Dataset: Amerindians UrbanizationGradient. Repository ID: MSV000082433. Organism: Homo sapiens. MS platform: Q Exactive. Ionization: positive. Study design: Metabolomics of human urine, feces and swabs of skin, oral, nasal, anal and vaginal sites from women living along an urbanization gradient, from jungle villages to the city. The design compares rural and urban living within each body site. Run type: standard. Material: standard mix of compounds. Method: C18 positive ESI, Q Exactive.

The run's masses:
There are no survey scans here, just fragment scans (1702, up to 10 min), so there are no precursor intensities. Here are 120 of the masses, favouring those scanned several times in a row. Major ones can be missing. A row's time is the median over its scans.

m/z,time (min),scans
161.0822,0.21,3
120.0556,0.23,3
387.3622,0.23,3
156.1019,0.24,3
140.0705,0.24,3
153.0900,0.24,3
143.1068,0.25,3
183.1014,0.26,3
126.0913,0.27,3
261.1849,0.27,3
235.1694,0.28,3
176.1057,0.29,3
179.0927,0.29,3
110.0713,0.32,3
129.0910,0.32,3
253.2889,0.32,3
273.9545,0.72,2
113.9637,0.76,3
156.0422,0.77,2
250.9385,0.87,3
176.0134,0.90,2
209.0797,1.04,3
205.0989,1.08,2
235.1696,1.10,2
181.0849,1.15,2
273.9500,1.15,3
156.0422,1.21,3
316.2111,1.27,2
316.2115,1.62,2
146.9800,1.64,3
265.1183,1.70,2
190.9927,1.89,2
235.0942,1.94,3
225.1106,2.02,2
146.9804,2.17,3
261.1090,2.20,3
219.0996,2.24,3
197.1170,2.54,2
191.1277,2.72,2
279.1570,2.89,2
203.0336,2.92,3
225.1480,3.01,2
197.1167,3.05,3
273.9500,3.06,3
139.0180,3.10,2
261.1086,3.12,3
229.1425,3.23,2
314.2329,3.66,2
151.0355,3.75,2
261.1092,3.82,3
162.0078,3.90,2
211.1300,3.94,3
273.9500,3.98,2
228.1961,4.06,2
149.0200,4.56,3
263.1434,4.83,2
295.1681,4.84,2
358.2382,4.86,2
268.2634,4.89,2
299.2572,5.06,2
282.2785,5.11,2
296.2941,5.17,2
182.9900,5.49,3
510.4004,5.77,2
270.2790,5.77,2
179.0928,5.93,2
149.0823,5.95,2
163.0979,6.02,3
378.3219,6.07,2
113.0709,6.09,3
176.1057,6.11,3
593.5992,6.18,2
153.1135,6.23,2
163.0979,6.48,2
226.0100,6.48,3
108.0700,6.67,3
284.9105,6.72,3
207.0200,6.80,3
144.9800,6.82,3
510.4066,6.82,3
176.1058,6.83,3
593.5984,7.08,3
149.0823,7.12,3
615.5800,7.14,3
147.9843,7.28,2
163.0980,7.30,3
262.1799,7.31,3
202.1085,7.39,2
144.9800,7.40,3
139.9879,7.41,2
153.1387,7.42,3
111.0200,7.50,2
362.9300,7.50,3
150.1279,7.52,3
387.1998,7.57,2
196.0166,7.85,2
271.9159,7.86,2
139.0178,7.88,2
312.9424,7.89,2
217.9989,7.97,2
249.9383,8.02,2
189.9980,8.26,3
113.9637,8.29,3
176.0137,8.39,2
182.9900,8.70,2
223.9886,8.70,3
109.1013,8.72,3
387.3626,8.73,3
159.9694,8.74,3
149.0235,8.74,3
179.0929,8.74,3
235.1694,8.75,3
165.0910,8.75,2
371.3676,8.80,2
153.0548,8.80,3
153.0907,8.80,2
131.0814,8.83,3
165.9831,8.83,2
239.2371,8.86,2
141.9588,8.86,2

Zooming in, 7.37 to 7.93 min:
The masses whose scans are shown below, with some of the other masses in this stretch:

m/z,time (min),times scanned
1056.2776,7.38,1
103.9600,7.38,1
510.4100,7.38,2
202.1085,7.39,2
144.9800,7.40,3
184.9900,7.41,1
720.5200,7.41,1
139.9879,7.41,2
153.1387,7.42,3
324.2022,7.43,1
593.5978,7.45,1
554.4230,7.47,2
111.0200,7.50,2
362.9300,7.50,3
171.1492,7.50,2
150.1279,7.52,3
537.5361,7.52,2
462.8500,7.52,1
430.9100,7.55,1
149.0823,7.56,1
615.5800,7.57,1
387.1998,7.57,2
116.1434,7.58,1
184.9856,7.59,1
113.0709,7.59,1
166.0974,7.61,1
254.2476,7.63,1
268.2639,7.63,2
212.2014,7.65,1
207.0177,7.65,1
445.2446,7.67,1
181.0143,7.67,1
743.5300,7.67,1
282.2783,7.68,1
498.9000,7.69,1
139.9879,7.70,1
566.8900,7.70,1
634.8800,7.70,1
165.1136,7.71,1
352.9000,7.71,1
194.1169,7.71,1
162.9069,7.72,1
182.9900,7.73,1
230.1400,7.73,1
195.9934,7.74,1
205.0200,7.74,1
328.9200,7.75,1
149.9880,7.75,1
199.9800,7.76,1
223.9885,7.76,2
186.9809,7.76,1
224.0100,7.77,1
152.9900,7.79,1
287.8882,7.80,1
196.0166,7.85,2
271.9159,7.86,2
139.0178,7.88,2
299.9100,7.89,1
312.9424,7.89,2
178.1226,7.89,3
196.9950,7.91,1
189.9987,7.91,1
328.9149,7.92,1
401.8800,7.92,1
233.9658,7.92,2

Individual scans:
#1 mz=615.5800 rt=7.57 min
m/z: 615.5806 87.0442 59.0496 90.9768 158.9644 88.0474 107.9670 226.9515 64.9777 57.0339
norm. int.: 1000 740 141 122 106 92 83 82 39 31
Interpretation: Reads as inorganic or metal-containing ion. A better scan would help confirm this.

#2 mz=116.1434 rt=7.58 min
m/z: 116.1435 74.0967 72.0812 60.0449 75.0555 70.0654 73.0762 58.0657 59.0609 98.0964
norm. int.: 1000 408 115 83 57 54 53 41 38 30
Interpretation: Best ion formula, uncertain: C7H18N+. Likely class: Organonitrogen compounds.
Peak formulas, by exact mass:
  116.1435 C7H18N+ (precursor)
  74.0967 C4H12N+ (loss of C3H6)
  72.0812 C4H10N+ (loss of C3H8)
  58.0657 C3H8N+ (loss of C4H10)

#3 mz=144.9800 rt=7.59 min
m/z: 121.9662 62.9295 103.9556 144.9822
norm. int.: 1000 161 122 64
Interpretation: Reads as inorganic or metal-containing ion. A better scan would help confirm this.

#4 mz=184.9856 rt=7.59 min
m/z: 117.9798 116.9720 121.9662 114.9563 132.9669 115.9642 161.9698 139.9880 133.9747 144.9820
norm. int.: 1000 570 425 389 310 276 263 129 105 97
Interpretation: Reads as inorganic or metal-containing ion.

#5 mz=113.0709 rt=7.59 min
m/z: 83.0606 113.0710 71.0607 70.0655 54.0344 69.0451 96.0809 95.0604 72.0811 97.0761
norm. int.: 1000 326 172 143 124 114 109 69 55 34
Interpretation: C5H9N2O+; most likely C5H8N2O as [M+H]+. No structure assigned.
Peak formulas, by exact mass:
  113.0710 C5H9N2O+ (precursor)
  95.0604 C5H7N2+ (loss of H2O)
  83.0606 C4H7N2+ (loss of CH2O)
  71.0607 C3H7N2+ (loss of C2H2O)
  70.0655 C4H8N+ (loss of HNCO)
  69.0451 C3H5N2+ (loss of C2H4O)
  54.0344 C3H4N+ (loss of C2H5NO)

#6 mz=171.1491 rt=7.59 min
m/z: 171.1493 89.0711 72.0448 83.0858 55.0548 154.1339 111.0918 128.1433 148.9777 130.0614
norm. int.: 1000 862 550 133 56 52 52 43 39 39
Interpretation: C9H19N2O+; most likely C9H18N2O as [M+H]+. No structure assigned.
Peak formulas, by exact mass:
  171.1493 C9H19N2O+ (precursor)
  128.1433 C8H18N+ (loss of HNCO)
  111.0918 C6H11N2+ (loss of C3H8O)
  89.0711 C3H9N2O+ (loss of C6H10)
  83.0858 C6H11+ (loss of C3H8N2O)
  72.0448 C3H6NO+ (loss of C6H13N)
  55.0548 C4H7+
Chance of each structure for C9H18N2O [M+H]+:
  3-Cyclohexyl-1,1-dimethylurea, CN(C)C(=O)NC1CCCCC1 0.28
  something else 0.72

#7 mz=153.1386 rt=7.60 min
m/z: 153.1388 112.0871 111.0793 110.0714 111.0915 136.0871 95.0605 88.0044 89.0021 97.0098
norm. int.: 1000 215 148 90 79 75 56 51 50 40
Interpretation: Composition C9H17N2+; not identified further. A better scan would help confirm this.

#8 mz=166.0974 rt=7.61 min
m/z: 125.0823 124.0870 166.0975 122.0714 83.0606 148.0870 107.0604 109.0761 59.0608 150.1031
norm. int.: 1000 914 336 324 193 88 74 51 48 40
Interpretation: C8H12N3O+; most likely C8H11N3O as [M+H]+. No structure assigned.
Peak formulas, by exact mass:
  166.0975 C8H12N3O+ (precursor)
  148.0870 C8H10N3+ (loss of H2O)
  124.0870 C6H10N3+ (loss of C2H2O)
  122.0714 C6H8N3+ (loss of C2H4O)
  109.0761 C6H9N2+ (loss of C2H3NO)
  107.0604 C6H7N2+ (loss of C2H5NO)
  83.0606 C4H7N2+ (loss of C4H5NO)
  59.0608 C2H7N2+
Chance of each structure for C8H11N3O [M+H]+:
  N-(2,5-dimethylpyrimidin-4-yl)acetamide, CC(=O)Nc1nc(C)ncc1C (in silico) 0.09
  CC(=O)Nc1cnc(C)nc1C (in silico) 0.04
  CC(=O)Nc1nc(C)cnc1C (in silico) 0.04
  something else 0.83

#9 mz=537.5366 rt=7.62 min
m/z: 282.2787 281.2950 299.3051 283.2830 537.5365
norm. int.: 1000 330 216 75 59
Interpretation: [M+H]+ of C34H68N2O2; a weak lead is N-[2-(hexadecanoylamino)ethyl]hexadecanamide, CCCCCCCCCCCCCCCC(=O)NCCNC(=O)CCCCCCCCCCCCCCC or something close to it. Likely class: Fatty Acyls.
Peak formulas, by exact mass:
  537.5365 C34H69N2O2+ (precursor)
  299.3051 C18H39N2O+
  282.2787 C18H36NO+
  281.2950 C18H37N2+

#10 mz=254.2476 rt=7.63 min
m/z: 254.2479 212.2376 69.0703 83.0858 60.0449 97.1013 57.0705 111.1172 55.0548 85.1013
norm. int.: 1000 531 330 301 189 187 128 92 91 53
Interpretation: C16H32NO+; most likely C16H31NO as [M+H]+. No structure assigned.
Peak formulas, by exact mass:
  254.2479 C16H32NO+ (precursor)
  212.2376 C14H30N+ (loss of C2H2O)
  111.1172 C8H15+
  97.1013 C7H13+
  85.1013 C6H13+
  83.0858 C6H11+
  69.0703 C5H9+
  60.0449 C2H6NO+
  57.0705 C4H9+
  55.0548 C4H7+

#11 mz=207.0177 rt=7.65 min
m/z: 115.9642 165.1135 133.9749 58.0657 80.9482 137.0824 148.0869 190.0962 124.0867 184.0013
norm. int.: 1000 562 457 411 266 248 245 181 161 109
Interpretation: Reads as inorganic or metal-containing ion. A better scan would help confirm this.

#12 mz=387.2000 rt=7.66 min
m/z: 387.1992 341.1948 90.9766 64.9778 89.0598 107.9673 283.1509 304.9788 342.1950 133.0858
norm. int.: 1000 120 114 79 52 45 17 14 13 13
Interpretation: Mass differences fit CH2O2 to 341.1948. Low-mass fragments fit 89.0598 C4H9O2+.

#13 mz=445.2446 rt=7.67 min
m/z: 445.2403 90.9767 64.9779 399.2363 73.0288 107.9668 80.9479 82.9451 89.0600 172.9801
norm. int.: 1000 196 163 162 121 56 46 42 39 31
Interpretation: Low-mass fragments fit 89.0600 C4H9O2+, 73.0288 C3H5O2+.

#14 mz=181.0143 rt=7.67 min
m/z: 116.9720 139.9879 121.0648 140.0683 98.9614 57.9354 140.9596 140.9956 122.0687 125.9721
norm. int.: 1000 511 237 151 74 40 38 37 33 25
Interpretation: Reads as inorganic or metal-containing ion.

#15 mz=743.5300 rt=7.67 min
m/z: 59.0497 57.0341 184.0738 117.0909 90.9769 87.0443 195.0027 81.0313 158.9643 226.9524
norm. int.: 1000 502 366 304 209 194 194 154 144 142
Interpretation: Low-mass fragments fit 87.0443 C4H7O2+, 59.0497 C3H7O+, 57.0341 C3H5O+.

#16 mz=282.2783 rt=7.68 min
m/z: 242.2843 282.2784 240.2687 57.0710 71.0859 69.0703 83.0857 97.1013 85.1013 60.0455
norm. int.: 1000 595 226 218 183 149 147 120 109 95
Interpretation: Best ion formula, uncertain: C18H36NO+.
Peak formulas, by exact mass:
  282.2784 C18H36NO+ (precursor)
  240.2687 C16H34N+ (loss of C2H2O)
  97.1013 C7H13+
  85.1013 C6H13+
  83.0857 C6H11+
  71.0859 C5H11+
  69.0703 C5H9+
  60.0455 C2H6NO+
Chance of each structure for C18H37NO2 [M+H-H2O]+:
  N-[(2S,3R)-3-hydroxyhexadecan-2-yl]acetamide, CCCCCCCCCCCCCC(O)C(C)NC(C)=O 0.13
  N-(16-hydroxyhexadecyl)acetamide, CC(=O)NCCCCCCCCCCCCCCCCO 0.05
  N-(1-hydroxyhexadecan-2-yl)acetamide, CCCCCCCCCCCCCCC(CO)NC(C)=O 0.03
  something else 0.79

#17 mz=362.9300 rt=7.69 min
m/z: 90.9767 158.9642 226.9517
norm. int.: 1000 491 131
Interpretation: Reads as salt cluster ion.

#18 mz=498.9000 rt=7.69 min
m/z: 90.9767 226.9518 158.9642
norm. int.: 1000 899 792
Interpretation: Reads as salt cluster ion.

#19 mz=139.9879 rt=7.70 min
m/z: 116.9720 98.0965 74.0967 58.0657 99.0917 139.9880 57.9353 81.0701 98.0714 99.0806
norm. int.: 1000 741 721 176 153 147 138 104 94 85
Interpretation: Likely nickel adduct ion: NiC4H6N2+.

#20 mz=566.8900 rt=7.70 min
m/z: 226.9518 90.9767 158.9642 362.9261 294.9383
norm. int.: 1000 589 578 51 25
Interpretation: Reads as salt cluster ion.

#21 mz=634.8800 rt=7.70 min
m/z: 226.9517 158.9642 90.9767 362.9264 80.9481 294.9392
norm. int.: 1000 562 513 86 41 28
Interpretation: Reads as salt cluster ion.

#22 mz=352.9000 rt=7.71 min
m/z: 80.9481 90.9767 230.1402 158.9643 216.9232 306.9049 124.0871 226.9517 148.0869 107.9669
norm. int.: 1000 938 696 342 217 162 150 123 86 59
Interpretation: Reads as inorganic or metal-containing ion. A better scan would help confirm this.

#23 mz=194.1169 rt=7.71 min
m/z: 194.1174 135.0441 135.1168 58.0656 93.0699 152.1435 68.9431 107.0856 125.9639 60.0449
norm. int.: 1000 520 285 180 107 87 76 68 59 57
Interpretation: C11H16NO2+; most likely C11H15NO2 as [M+H]+. No structure assigned. A better scan would help confirm this.
Peak formulas, by exact mass:
  194.1174 C11H16NO2+ (precursor)
  135.1168 C10H15+ (loss of CHNO2)
  135.0441 C8H7O2+ (loss of C3H9N)
  107.0856 C8H11+ (loss of C3H5NO2)
  93.0699 C7H9+
  60.0449 C2H6NO+
  58.0656 C3H8N+

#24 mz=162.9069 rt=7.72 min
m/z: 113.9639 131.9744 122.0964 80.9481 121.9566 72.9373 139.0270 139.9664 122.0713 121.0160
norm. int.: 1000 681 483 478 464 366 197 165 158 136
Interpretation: Reads as inorganic or metal-containing ion.

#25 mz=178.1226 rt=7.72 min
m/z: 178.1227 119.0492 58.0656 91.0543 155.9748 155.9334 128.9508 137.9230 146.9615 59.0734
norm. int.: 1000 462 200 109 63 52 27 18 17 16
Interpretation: Tentatively trimethyl(phenacyl)azanium, C[N+](C)(C)CC(=O)c1ccccc1 (C11H16NO, [M]+). A better scan would help confirm this.
Peak formulas, by exact mass:
  178.1227 C11H16NO+ (precursor)
  119.0492 C8H7O+ (loss of C3H9N)
  91.0543 C7H7+ (loss of C4H9NO)
  58.0656 C3H8N+
Chance of each structure for C11H16NO [M]+:
  trimethyl(phenacyl)azanium, C[N+](C)(C)CC(=O)c1ccccc1 0.67
  something else 0.33

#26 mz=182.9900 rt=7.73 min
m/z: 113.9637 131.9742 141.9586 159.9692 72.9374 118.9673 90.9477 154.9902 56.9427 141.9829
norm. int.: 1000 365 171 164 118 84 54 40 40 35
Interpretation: Reads as inorganic or metal-containing ion.

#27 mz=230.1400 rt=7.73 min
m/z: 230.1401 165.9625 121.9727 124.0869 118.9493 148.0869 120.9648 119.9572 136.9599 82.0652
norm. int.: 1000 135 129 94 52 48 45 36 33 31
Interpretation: Best ion formula, uncertain: C12H16N5+. This spectrum alone may not be enough to confirm it.

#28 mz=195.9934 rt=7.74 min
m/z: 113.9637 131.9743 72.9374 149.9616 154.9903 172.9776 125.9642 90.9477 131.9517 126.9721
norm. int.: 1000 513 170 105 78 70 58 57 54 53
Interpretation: Reads as inorganic or metal-containing ion.

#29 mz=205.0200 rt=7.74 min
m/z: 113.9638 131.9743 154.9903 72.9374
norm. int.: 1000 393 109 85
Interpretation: Reads as inorganic or metal-containing ion.

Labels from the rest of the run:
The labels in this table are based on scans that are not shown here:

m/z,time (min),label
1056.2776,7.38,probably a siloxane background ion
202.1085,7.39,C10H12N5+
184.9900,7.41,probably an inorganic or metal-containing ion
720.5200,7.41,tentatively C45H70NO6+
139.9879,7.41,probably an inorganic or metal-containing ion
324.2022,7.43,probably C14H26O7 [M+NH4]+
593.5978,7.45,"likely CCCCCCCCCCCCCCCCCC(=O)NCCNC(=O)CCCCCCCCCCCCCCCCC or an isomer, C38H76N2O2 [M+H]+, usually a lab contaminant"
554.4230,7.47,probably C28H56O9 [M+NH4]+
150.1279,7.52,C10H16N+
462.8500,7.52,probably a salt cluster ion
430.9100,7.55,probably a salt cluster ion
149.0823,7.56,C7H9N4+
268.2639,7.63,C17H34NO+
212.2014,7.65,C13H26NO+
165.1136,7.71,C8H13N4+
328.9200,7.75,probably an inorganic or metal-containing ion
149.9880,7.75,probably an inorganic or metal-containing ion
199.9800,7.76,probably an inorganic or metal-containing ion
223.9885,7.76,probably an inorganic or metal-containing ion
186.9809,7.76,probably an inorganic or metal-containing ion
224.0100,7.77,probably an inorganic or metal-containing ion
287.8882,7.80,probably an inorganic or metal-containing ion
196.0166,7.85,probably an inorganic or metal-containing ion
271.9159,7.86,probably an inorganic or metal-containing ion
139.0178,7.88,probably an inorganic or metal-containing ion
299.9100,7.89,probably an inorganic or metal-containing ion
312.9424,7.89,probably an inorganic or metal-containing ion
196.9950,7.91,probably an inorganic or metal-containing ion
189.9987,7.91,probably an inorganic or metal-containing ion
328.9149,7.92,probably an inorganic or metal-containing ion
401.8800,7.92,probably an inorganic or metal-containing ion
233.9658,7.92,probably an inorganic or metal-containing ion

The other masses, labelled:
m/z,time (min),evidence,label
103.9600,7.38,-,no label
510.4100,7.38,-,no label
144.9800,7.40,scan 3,probably an inorganic or metal-containing ion
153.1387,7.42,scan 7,probably C9H17N2+
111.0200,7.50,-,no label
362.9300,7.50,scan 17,probably a salt cluster ion
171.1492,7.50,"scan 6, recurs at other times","probably C9H18N2O [M+H]+ (perhaps background, or a peak's tail)"
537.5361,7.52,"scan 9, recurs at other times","tentatively N-[2-(hexadecanoylamino)ethyl]hexadecanamide or an isomer, C34H68N2O2 [M+H]+, usually a lab contaminant (perhaps background, or a peak's tail)"
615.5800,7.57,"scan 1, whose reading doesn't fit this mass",no label
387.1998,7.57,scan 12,no label
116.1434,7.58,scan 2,tentatively C7H18N+
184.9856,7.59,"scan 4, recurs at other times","probably an inorganic or metal-containing ion (perhaps background, or a peak's tail)"
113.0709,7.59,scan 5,probably C5H8N2O [M+H]+
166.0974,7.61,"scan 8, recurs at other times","probably C8H11N3O [M+H]+ (perhaps background, or a peak's tail)"
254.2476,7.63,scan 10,probably C16H31NO [M+H]+
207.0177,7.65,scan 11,probably an inorganic or metal-containing ion
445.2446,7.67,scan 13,no label
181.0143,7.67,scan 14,probably an inorganic or metal-containing ion
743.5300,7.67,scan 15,no label
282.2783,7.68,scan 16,tentatively C18H36NO+
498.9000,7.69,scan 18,probably a salt cluster ion
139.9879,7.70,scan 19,probably a nickel adduct ion
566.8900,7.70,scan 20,probably a salt cluster ion
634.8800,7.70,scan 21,probably a salt cluster ion
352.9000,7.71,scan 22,probably an inorganic or metal-containing ion
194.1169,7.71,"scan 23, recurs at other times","probably C11H15NO2 [M+H]+ (perhaps background, or a peak's tail)"
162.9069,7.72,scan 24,probably an inorganic or metal-containing ion
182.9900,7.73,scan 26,probably an inorganic or metal-containing ion
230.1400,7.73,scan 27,tentatively C12H16N5+
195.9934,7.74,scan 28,probably an inorganic or metal-containing ion
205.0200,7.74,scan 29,probably an inorganic or metal-containing ion
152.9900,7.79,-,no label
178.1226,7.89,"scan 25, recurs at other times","tentatively trimethyl(phenacyl)azanium, C11H16NO [M]+ (perhaps background, or a peak's tail)"